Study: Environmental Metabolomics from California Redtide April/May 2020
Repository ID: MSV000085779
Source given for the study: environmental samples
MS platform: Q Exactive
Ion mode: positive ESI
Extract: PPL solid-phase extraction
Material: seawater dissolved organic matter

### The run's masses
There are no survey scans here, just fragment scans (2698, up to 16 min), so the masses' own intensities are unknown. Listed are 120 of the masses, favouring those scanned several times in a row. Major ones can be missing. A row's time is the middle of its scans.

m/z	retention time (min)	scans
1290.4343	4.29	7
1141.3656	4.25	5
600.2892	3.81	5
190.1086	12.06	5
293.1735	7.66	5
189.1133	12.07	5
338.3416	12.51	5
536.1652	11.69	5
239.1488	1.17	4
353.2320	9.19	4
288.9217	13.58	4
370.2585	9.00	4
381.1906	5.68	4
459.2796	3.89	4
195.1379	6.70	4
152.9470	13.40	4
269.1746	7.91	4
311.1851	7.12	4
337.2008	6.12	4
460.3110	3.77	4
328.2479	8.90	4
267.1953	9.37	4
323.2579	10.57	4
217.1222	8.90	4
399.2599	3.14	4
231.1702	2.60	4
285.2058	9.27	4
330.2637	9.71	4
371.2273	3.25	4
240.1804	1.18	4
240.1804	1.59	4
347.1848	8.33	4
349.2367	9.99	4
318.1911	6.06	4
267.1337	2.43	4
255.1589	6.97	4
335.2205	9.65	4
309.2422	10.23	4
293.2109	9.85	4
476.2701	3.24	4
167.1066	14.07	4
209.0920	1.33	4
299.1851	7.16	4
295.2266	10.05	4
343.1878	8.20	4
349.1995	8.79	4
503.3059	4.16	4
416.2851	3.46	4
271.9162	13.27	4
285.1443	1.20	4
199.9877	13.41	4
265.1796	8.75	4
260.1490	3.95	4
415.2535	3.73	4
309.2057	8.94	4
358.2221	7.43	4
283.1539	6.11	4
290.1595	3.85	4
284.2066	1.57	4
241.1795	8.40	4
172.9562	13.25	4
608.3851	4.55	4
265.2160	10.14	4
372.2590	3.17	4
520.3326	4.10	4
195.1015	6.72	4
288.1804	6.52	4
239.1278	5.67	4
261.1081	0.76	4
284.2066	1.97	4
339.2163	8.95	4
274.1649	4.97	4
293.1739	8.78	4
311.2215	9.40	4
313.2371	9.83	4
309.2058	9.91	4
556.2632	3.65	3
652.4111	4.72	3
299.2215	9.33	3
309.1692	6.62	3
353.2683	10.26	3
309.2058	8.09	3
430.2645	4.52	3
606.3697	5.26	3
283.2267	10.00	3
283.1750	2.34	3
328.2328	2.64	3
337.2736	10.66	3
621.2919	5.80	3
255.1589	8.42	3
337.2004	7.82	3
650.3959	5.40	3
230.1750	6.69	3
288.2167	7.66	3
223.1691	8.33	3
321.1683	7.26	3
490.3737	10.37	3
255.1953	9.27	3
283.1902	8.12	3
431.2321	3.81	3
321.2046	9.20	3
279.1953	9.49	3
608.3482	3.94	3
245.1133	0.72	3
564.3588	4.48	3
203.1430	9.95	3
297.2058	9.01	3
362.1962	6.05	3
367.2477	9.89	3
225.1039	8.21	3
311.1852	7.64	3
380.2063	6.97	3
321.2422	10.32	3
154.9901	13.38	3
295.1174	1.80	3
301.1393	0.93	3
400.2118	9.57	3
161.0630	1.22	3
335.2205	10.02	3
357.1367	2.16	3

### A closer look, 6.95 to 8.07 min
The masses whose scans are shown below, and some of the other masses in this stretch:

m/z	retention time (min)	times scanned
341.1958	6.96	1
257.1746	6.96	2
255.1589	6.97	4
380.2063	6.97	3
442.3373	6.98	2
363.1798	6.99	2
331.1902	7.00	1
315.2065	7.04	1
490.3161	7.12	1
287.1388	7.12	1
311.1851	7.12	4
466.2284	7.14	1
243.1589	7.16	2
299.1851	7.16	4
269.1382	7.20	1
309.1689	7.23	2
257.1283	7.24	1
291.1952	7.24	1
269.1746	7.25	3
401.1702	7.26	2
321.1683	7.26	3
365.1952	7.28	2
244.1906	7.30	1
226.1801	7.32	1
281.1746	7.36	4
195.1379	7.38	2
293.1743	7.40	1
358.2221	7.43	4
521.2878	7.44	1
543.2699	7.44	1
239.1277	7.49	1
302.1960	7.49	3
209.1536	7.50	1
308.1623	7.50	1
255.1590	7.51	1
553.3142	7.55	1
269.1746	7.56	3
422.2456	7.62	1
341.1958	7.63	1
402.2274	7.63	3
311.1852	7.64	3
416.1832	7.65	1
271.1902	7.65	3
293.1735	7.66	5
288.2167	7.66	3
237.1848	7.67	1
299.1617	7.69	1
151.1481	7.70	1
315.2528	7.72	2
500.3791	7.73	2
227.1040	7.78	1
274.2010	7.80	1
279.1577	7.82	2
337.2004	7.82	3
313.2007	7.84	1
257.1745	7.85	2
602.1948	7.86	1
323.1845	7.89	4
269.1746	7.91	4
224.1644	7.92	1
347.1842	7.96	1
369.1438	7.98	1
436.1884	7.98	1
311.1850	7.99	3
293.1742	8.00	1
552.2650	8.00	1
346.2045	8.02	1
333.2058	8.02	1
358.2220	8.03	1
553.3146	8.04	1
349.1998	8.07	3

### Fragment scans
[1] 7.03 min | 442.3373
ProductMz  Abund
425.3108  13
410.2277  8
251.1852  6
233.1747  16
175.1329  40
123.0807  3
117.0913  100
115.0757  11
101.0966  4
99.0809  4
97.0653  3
[M+NH4]+ of C21H44O8, probably PPG (7), CC(O)COC(C)COC(C)COC(C)COC(C)COC(C)COC(C)CO. Class: Organooxygen compounds.
Candidates for C21H44O8 [M+NH4]+, with the chance of each: PPG (7), CC(O)COC(C)COC(C)COC(C)COC(C)COC(C)COC(C)CO (0.74); CC(O)COCC(C)OCC(C)OCC(C)OCC(C)OCC(C)OCC(C)O (0.04); not listed (0.22)
Peak formulas, by exact mass: 99.0809 C6H11O+; 115.0757 C6H11O2+; 117.0913 C6H13O2+; 175.1329 C9H19O3+; 233.1747 C12H25O4+; 251.1852 C12H27O5+; 425.3108 C21H45O8+

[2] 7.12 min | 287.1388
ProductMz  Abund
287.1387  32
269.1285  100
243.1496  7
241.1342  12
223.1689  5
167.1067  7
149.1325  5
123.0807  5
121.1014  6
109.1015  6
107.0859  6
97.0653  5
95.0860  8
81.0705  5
Ion C16H19N2O3+, likely [M+H]+ of C16H18N2O3; structure open.
Peak formulas, by exact mass: 81.0705 C6H9+; 95.0860 C7H11+; 97.0653 C6H9O+; 107.0859 C8H11+; 109.1015 C8H13+; 167.1067 C10H15O2+; 241.1342 C15H17N2O+; 243.1496 C15H19N2O+; 269.1285 C16H17N2O2+; 287.1387 C16H19N2O3+ precursor

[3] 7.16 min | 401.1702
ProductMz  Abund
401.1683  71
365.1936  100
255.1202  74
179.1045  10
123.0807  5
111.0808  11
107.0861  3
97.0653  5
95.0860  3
Losses from the precursor: HCl to 365.1936. Fragments with one fitting formula: 111.0808 C7H11O+.

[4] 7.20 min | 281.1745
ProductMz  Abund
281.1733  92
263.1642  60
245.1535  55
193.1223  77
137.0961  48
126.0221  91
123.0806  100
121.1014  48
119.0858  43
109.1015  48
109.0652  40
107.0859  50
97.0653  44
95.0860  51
Losses from the precursor: H2O to 263.1642, 2 H2O to 245.1535. Fragments with one fitting formula: 119.0858 C9H11+, 109.1015 C8H13+, 109.0652 C7H9O+, 107.0859 C8H11+, 97.0653 C6H9O+, 95.0860 C7H11+.

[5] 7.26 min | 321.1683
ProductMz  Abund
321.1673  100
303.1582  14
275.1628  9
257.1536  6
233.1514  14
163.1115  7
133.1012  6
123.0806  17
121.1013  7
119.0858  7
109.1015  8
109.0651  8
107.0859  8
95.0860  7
Ion formula probably C16H26NaO5+.
Peak formulas, by exact mass: 95.0860 C7H11+; 107.0859 C8H11+; 109.0651 C7H9O+; 109.1015 C8H13+; 119.0858 C9H11+; 163.1115 C11H15O+; 233.1514 C13H22NaO2+; 275.1628 C15H24NaO3+; 321.1673 C16H26NaO5+ precursor

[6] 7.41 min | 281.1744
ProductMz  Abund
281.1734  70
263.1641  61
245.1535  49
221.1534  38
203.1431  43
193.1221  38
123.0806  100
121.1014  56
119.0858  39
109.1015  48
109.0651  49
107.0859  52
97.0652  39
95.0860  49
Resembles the [M+H-H2O]+ spectrum of 5-hydroxyculmorin (CC1(C)C(O)CCC2(C)C3C(O)CC2(C)C(O)C31, m/z 237.1849); the precursor differs by +CO2. That gives C16H25O4+. The link is tentative.
Peak formulas, by exact mass: 95.0860 C7H11+; 97.0652 C6H9O+; 107.0859 C8H11+; 109.0651 C7H9O+; 109.1015 C8H13+; 119.0858 C9H11+; 193.1221 C12H17O2+; 221.1534 C14H21O2+; 245.1535 C16H21O2+; 263.1641 C16H23O3+; 281.1734 C16H25O4+ precursor

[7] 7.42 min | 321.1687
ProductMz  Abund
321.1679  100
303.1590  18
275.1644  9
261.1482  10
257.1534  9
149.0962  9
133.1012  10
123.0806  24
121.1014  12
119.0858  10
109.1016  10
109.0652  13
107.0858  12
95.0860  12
Ion formula probably C16H26NaO5+.
Peak formulas, by exact mass: 95.0860 C7H11+; 107.0858 C8H11+; 109.0652 C7H9O+; 109.1016 C8H13+; 119.0858 C9H11+; 149.0962 C10H13O+; 261.1482 C16H21O3+; 321.1679 C16H26NaO5+ precursor

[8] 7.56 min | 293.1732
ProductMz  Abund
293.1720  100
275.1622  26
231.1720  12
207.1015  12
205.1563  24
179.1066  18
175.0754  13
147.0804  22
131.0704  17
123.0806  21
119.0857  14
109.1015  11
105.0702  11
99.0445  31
Ion formula probably C15H26NaO4+. This ion alone may not settle the call.
Peak formulas, by exact mass: 99.0445 C5H7O2+; 105.0702 C8H9+; 109.1015 C8H13+; 119.0857 C9H11+; 131.0704 C6H11O3+; 147.0804 C10H11O+; 179.1066 C11H15O2+; 205.1563 C12H22NaO+; 231.1720 C14H24NaO+; 275.1622 C15H24NaO3+; 293.1720 C15H26NaO4+ precursor

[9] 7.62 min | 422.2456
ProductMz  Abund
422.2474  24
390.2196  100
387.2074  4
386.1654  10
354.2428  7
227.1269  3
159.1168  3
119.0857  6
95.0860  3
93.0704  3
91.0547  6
Ion formula probably C24H37ClNO3+.
Peak formulas, by exact mass: 91.0547 C7H7+; 119.0857 C9H11+; 354.2428 C23H32NO2+; 390.2196 C23H33ClNO2+; 422.2474 C24H37ClNO3+ precursor

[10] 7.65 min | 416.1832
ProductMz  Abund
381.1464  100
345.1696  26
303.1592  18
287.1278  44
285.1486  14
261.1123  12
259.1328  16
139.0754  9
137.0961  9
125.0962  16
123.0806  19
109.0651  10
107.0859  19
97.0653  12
Ion formula probably C20H31ClNO6+. This ion alone may not settle the call.
Peak formulas, by exact mass: 97.0653 C6H9O+; 107.0859 C8H11+; 109.0651 C7H9O+; 125.0962 C8H13O+; 139.0754 C8H11O2+; 285.1486 C18H21O3+; 287.1278 C17H19O4+; 303.1592 C18H23O4+; 345.1696 C17H28ClNO4+•; 381.1464 C20H26ClO5+

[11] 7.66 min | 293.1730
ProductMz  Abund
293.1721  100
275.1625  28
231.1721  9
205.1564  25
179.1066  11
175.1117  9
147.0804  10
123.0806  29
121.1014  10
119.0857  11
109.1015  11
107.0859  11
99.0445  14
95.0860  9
Ion formula probably C15H26NaO4+. This scan alone may not settle the call.
Peak formulas, by exact mass: 95.0860 C7H11+; 99.0445 C5H7O2+; 107.0859 C8H11+; 109.1015 C8H13+; 119.0857 C9H11+; 147.0804 C10H11O+; 175.1117 C12H15O+; 179.1066 C11H15O2+; 205.1564 C12H22NaO+; 231.1721 C14H24NaO+; 275.1625 C15H24NaO3+; 293.1721 C15H26NaO4+ precursor

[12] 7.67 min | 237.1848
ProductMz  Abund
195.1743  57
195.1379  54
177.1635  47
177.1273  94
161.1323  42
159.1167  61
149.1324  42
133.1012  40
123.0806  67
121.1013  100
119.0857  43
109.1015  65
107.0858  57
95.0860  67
Ion formula C15H25O2+; adduct and structure open.
Peak formulas, by exact mass: 95.0860 C7H11+; 107.0858 C8H11+; 109.1015 C8H13+; 119.0857 C9H11+; 149.1324 C11H17+; 159.1167 C12H15+; 161.1323 C12H17+; 177.1273 C12H17O+; 177.1635 C13H21+; 195.1379 C12H19O2+; 195.1743 C13H23O+

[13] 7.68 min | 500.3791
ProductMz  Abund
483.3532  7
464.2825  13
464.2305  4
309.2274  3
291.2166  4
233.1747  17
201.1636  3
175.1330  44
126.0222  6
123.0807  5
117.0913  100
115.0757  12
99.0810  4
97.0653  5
[M+NH4]+ of C24H50O9; probably PPG (8), CC(O)COC(C)COC(C)COC(C)COC(C)COC(C)COC(C)COC(C)CO or a near isomer. Class: Organooxygen compounds.
Candidates for C24H50O9 [M+NH4]+, with the chance of each: PPG (8), CC(O)COC(C)COC(C)COC(C)COC(C)COC(C)COC(C)COC(C)CO (0.21); not listed (0.79)
Peak formulas, by exact mass: 97.0653 C6H9O+; 99.0810 C6H11O+; 115.0757 C6H11O2+; 117.0913 C6H13O2+; 175.1330 C9H19O3+; 233.1747 C12H25O4+; 483.3532 C24H51O9+

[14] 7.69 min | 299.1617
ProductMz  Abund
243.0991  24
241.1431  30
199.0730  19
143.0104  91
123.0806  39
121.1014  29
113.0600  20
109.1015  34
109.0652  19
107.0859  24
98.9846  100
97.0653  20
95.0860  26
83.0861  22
Tentatively Bis(2-butoxyethyl) hydrogen phosphate, CCCCOCCOP(=O)(O)OCCOCCCC or a related isomer (C12H27O6P, [M+H]+).
Candidates for C12H27O6P [M+H]+, with the chance of each: Bis(2-butoxyethyl) hydrogen phosphate, CCCCOCCOP(=O)(O)OCCOCCCC (0.14); not listed (0.86)
Peak formulas, by exact mass: 83.0861 C6H11+; 95.0860 C7H11+; 97.0653 C6H9O+; 98.9846 H4O4P+; 107.0859 C8H11+; 109.0652 C7H9O+; 109.1015 C8H13+; 113.0600 C6H9O2+; 143.0104 C2H8O5P+; 199.0730 C6H16O5P+; 243.0991 C8H20O6P+

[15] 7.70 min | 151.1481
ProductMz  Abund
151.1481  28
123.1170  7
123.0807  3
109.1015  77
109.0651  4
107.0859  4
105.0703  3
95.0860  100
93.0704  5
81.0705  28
Ion formula C11H19+; adduct and structure open.
Peak formulas, by exact mass: 81.0705 C6H9+; 93.0704 C7H9+; 95.0860 C7H11+; 109.1015 C8H13+; 123.1170 C9H15+; 151.1481 C11H19+ precursor

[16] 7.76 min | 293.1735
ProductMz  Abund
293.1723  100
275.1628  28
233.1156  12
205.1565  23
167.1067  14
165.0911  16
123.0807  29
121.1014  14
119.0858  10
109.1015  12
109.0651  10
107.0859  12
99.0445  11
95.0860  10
Losses from the precursor: H2O to 275.1628. Fragments with one fitting formula: 119.0858 C9H11+, 109.1015 C8H13+, 109.0651 C7H9O+, 107.0859 C8H11+, 99.0445 C5H7O2+, 95.0860 C7H11+.

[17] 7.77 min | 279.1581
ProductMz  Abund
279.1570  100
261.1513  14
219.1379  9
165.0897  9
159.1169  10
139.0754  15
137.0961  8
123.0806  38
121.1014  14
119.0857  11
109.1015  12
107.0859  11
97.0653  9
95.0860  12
Losses from the precursor: C2H4O2 to 219.1379. Fragments with one fitting formula: 159.1169 C12H15+, 119.0857 C9H11+, 109.1015 C8H13+, 107.0859 C8H11+, 97.0653 C6H9O+, 95.0860 C7H11+.

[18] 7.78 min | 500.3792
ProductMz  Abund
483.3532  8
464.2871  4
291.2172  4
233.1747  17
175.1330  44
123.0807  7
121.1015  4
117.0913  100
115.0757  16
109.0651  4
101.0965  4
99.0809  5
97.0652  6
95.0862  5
[M+NH4]+ of C24H50O9, probably PPG (8), CC(O)COC(C)COC(C)COC(C)COC(C)COC(C)COC(C)COC(C)CO. Class: Organooxygen compounds.
Candidates for C24H50O9 [M+NH4]+, with the chance of each: PPG (8), CC(O)COC(C)COC(C)COC(C)COC(C)COC(C)COC(C)COC(C)CO (0.74); OCCCOCCCOCCCOCCCOCCCOCCCOCCCOCCCO (0.05); CC(O)COC(C)COC(C)COC(C)COCC(C)OCC(C)OCC(C)OCC(C)O (0.04); not listed (0.17)
Peak formulas, by exact mass: 95.0862 C7H11+; 97.0652 C6H9O+; 99.0809 C6H11O+; 101.0965 C6H13O+; 109.0651 C7H9O+; 115.0757 C6H11O2+; 117.0913 C6H13O2+; 175.1330 C9H19O3+; 233.1747 C12H25O4+; 483.3532 C24H51O9+

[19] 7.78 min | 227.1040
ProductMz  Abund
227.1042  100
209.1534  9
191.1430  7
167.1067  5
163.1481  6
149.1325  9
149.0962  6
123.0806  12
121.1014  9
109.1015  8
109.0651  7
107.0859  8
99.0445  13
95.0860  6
Ion formula C13H16NaO2+; adduct and structure open. This ion alone may not settle the call.
Peak formulas, by exact mass: 95.0860 C7H11+; 99.0445 C5H7O2+; 107.0859 C8H11+; 109.0651 C7H9O+; 109.1015 C8H13+; 149.0962 C10H13O+; 167.1067 C10H15O2+; 227.1042 C13H16NaO2+ precursor

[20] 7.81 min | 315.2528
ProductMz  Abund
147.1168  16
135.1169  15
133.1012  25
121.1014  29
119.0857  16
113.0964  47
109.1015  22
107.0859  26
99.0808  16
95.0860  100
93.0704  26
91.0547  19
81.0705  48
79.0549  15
Ion C18H35O4+, likely [M+H]+ of C18H34O4; structure open.
Peak formulas, by exact mass: 79.0549 C6H7+; 81.0705 C6H9+; 91.0547 C7H7+; 93.0704 C7H9+; 95.0860 C7H11+; 99.0808 C6H11O+; 107.0859 C8H11+; 109.1015 C8H13+; 113.0964 C7H13O+; 119.0857 C9H11+

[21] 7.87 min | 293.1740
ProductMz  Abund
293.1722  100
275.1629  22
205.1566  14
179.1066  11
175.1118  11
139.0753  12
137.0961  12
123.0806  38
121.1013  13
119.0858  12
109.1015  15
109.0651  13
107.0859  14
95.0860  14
Losses from the precursor: H2O to 275.1629. Fragments with one fitting formula: 119.0858 C9H11+, 109.1015 C8H13+, 109.0651 C7H9O+, 107.0859 C8H11+, 95.0860 C7H11+.

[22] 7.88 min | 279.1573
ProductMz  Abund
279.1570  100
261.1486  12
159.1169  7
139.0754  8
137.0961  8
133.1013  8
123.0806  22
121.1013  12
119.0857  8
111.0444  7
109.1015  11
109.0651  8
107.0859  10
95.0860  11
Ion formula probably C14H24NaO4+. This ion alone may not settle the call.
Peak formulas, by exact mass: 95.0860 C7H11+; 107.0859 C8H11+; 109.0651 C7H9O+; 109.1015 C8H13+; 111.0444 C6H7O2+; 119.0857 C9H11+; 139.0754 C8H11O2+; 159.1169 C12H15+; 279.1570 C14H24NaO4+ precursor

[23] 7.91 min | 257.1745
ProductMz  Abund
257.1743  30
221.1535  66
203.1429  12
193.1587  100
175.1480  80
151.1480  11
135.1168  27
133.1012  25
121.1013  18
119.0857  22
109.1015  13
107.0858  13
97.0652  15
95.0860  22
Tentatively the lipid FA 14:2;O2 (C14H24O4, [M+H]+).
Peak formulas, by exact mass: 95.0860 C7H11+; 97.0652 C6H9O+; 107.0858 C8H11+; 109.1015 C8H13+; 119.0857 C9H11+; 151.1480 C11H19+; 175.1480 C13H19+; 193.1587 C13H21O+; 203.1429 C14H19O+; 221.1535 C14H21O2+; 257.1743 C14H25O4+ precursor

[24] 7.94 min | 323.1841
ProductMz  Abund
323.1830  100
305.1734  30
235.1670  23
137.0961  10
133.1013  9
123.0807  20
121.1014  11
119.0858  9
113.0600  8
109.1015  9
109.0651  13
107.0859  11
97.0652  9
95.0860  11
Ion formula probably C16H28NaO5+.
Peak formulas, by exact mass: 95.0860 C7H11+; 97.0652 C6H9O+; 107.0859 C8H11+; 109.0651 C7H9O+; 109.1015 C8H13+; 113.0600 C6H9O2+; 119.0858 C9H11+; 235.1670 C13H24NaO2+; 305.1734 C16H26NaO4+; 323.1830 C16H28NaO5+ precursor

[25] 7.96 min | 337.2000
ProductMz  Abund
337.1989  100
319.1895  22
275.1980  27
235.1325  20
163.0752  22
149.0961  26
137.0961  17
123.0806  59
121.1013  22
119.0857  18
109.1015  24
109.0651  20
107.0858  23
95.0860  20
Losses from the precursor: H2O to 319.1895. Fragments with one fitting formula: 149.0961 C10H13O+, 119.0857 C9H11+, 109.1015 C8H13+, 109.0651 C7H9O+, 107.0858 C8H11+, 95.0860 C7H11+.

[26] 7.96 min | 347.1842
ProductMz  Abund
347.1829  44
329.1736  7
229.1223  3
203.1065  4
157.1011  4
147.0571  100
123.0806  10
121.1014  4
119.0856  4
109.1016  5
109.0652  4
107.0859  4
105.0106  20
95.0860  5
Ion formula C20H27O5+; adduct and structure open. Some main peaks are unassigned, so the spectrum may be mixed.

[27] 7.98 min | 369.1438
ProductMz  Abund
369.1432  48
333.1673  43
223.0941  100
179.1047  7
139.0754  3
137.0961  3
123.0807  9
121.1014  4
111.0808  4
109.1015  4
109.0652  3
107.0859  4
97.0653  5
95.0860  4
Losses from the precursor: HCl to 333.1673. Fragments with one fitting formula: 97.0653 C6H9O+.

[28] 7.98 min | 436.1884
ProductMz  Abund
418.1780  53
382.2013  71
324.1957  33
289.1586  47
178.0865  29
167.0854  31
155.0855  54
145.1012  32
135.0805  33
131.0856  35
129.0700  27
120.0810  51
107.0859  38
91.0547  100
Losses from the precursor: H2O to 418.1780. Fragments with one fitting formula: 155.0855 C12H11+, 145.1012 C11H13+, 135.0805 C9H11O+, 131.0856 C10H11+, 129.0700 C10H9+, 120.0810 C8H10N+, 107.0859 C8H11+, 91.0547 C7H7+. Commonly read as 120.0810 (phenylalanine immonium), 91.0547 (benzyl or tropylium), though other structures fit.

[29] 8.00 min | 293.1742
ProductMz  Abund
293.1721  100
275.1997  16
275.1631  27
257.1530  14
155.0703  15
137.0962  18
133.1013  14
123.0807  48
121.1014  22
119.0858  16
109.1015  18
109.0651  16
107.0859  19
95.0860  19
Losses from the precursor: H2O to 275.1631, 2 H2O to 257.1530. Fragments with one fitting formula: 155.0703 C8H11O3+, 119.0858 C9H11+, 109.1015 C8H13+, 109.0651 C7H9O+, 107.0859 C8H11+, 95.0860 C7H11+.

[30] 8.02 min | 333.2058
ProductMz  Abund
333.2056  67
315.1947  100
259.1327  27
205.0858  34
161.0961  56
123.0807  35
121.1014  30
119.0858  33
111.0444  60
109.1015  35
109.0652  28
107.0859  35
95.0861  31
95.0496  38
Ion C20H29O4+, likely [M+H]+ of C20H28O4; structure open.
Peak formulas, by exact mass: 95.0496 C6H7O+; 95.0861 C7H11+; 107.0859 C8H11+; 109.0652 C7H9O+; 109.1015 C8H13+; 111.0444 C6H7O2+; 119.0858 C9H11+; 161.0961 C11H13O+; 205.0858 C12H13O3+; 259.1327 C16H19O3+; 333.2056 C20H29O4+ precursor

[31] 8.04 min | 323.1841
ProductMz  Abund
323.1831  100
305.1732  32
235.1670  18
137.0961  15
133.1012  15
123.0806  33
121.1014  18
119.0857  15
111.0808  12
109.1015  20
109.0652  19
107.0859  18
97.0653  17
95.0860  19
Losses from the precursor: H2O to 305.1732. Fragments with one fitting formula: 119.0857 C9H11+, 111.0808 C7H11O+, 109.1015 C8H13+, 109.0652 C7H9O+, 107.0859 C8H11+, 97.0653 C6H9O+, 95.0860 C7H11+.

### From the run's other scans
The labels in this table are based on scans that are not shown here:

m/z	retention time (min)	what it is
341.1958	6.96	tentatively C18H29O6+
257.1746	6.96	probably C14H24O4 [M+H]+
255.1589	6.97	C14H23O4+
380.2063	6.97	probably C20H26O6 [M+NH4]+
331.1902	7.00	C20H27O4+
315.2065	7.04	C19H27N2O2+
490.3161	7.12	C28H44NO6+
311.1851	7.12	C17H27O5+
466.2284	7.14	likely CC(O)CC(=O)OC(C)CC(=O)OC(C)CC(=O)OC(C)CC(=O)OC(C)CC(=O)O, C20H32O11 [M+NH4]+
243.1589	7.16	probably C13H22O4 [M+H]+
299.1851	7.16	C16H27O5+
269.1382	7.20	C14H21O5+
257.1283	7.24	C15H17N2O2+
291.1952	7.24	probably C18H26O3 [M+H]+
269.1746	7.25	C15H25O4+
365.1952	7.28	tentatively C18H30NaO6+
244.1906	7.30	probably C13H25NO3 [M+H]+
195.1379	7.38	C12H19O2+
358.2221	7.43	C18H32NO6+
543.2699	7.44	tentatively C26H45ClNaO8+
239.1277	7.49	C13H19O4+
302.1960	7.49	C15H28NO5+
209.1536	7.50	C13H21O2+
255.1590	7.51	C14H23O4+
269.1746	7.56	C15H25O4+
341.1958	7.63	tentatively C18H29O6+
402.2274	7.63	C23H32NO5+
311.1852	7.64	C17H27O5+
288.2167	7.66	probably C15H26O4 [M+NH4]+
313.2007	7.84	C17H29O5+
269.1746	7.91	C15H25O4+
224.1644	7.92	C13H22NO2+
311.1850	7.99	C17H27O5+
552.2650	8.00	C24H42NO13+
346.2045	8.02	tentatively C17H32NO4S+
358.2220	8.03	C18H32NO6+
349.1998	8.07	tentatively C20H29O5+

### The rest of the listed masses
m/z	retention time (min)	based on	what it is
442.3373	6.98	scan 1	likely PPG (7), C21H44O8 [M+NH4]+, usually a lab contaminant
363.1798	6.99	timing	probably [M+H]+ of the molecule that gives 380.2063 (C20H26O6)
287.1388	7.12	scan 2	probably C16H18N2O3 [M+H]+
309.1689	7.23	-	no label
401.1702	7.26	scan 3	no label
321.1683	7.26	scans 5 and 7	tentatively C16H26NaO5+
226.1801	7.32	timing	probably [M+H-H2O]+ of the molecule that gives 244.1906 (C13H25NO3)
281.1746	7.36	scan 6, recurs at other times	C16H25O4+ (perhaps background, or a peak's tail)
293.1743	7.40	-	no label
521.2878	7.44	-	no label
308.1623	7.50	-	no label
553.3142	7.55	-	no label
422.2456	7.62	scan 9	tentatively C24H37ClNO3+
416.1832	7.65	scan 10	tentatively C20H31ClNO6+
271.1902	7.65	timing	probably [M+H]+ of the molecule that gives 288.2167 (C15H26O4)
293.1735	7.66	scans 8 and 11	tentatively C15H26NaO4+
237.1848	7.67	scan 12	C15H25O2+
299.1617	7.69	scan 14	tentatively Bis(2-butoxyethyl) hydrogen phosphate or an isomer, C12H27O6P [M+H]+, usually a lab contaminant
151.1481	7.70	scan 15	C11H19+
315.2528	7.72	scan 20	probably C18H34O4 [M+H]+
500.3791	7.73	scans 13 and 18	likely PPG (8) or an isomer, C24H50O9 [M+NH4]+, usually a lab contaminant
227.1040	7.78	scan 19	probably C13H16NaO2+
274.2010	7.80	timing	probably [M+NH4]+ of the molecule that gives 257.1745 (tentatively FA 14:2;O2)
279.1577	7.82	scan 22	tentatively C14H24NaO4+
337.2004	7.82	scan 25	no label
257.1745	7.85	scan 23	tentatively FA 14:2;O2, C14H24O4 [M+H]+
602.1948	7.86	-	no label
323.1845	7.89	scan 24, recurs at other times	tentatively C16H28NaO5+ (perhaps background, or a peak's tail)
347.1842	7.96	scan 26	probably C20H27O5+ (the spectrum may be mixed)
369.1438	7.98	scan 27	no label
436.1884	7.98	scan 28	no label
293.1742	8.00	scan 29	no label
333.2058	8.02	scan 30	probably C20H28O4 [M+H]+
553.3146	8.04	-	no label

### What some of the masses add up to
- At 6.97 min, 2 masses probably come from one molecule, C20H26O6: 380.2063 [M+NH4]+ and 363.1798 [M+H]+.
- At 7.30 min, 2 masses probably come from one molecule, C13H25NO3: 244.1906 [M+H]+ and 226.1801 [M+H-H2O]+.
- At 7.66 min, 2 masses probably come from one molecule, C15H26O4: 288.2167 [M+NH4]+ and 271.1902 [M+H]+.
- At 7.85 min, 2 masses probably come from one molecule, tentatively FA 14:2;O2 (C14H24O4): 257.1745 [M+H]+ and 274.2010 [M+NH4]+.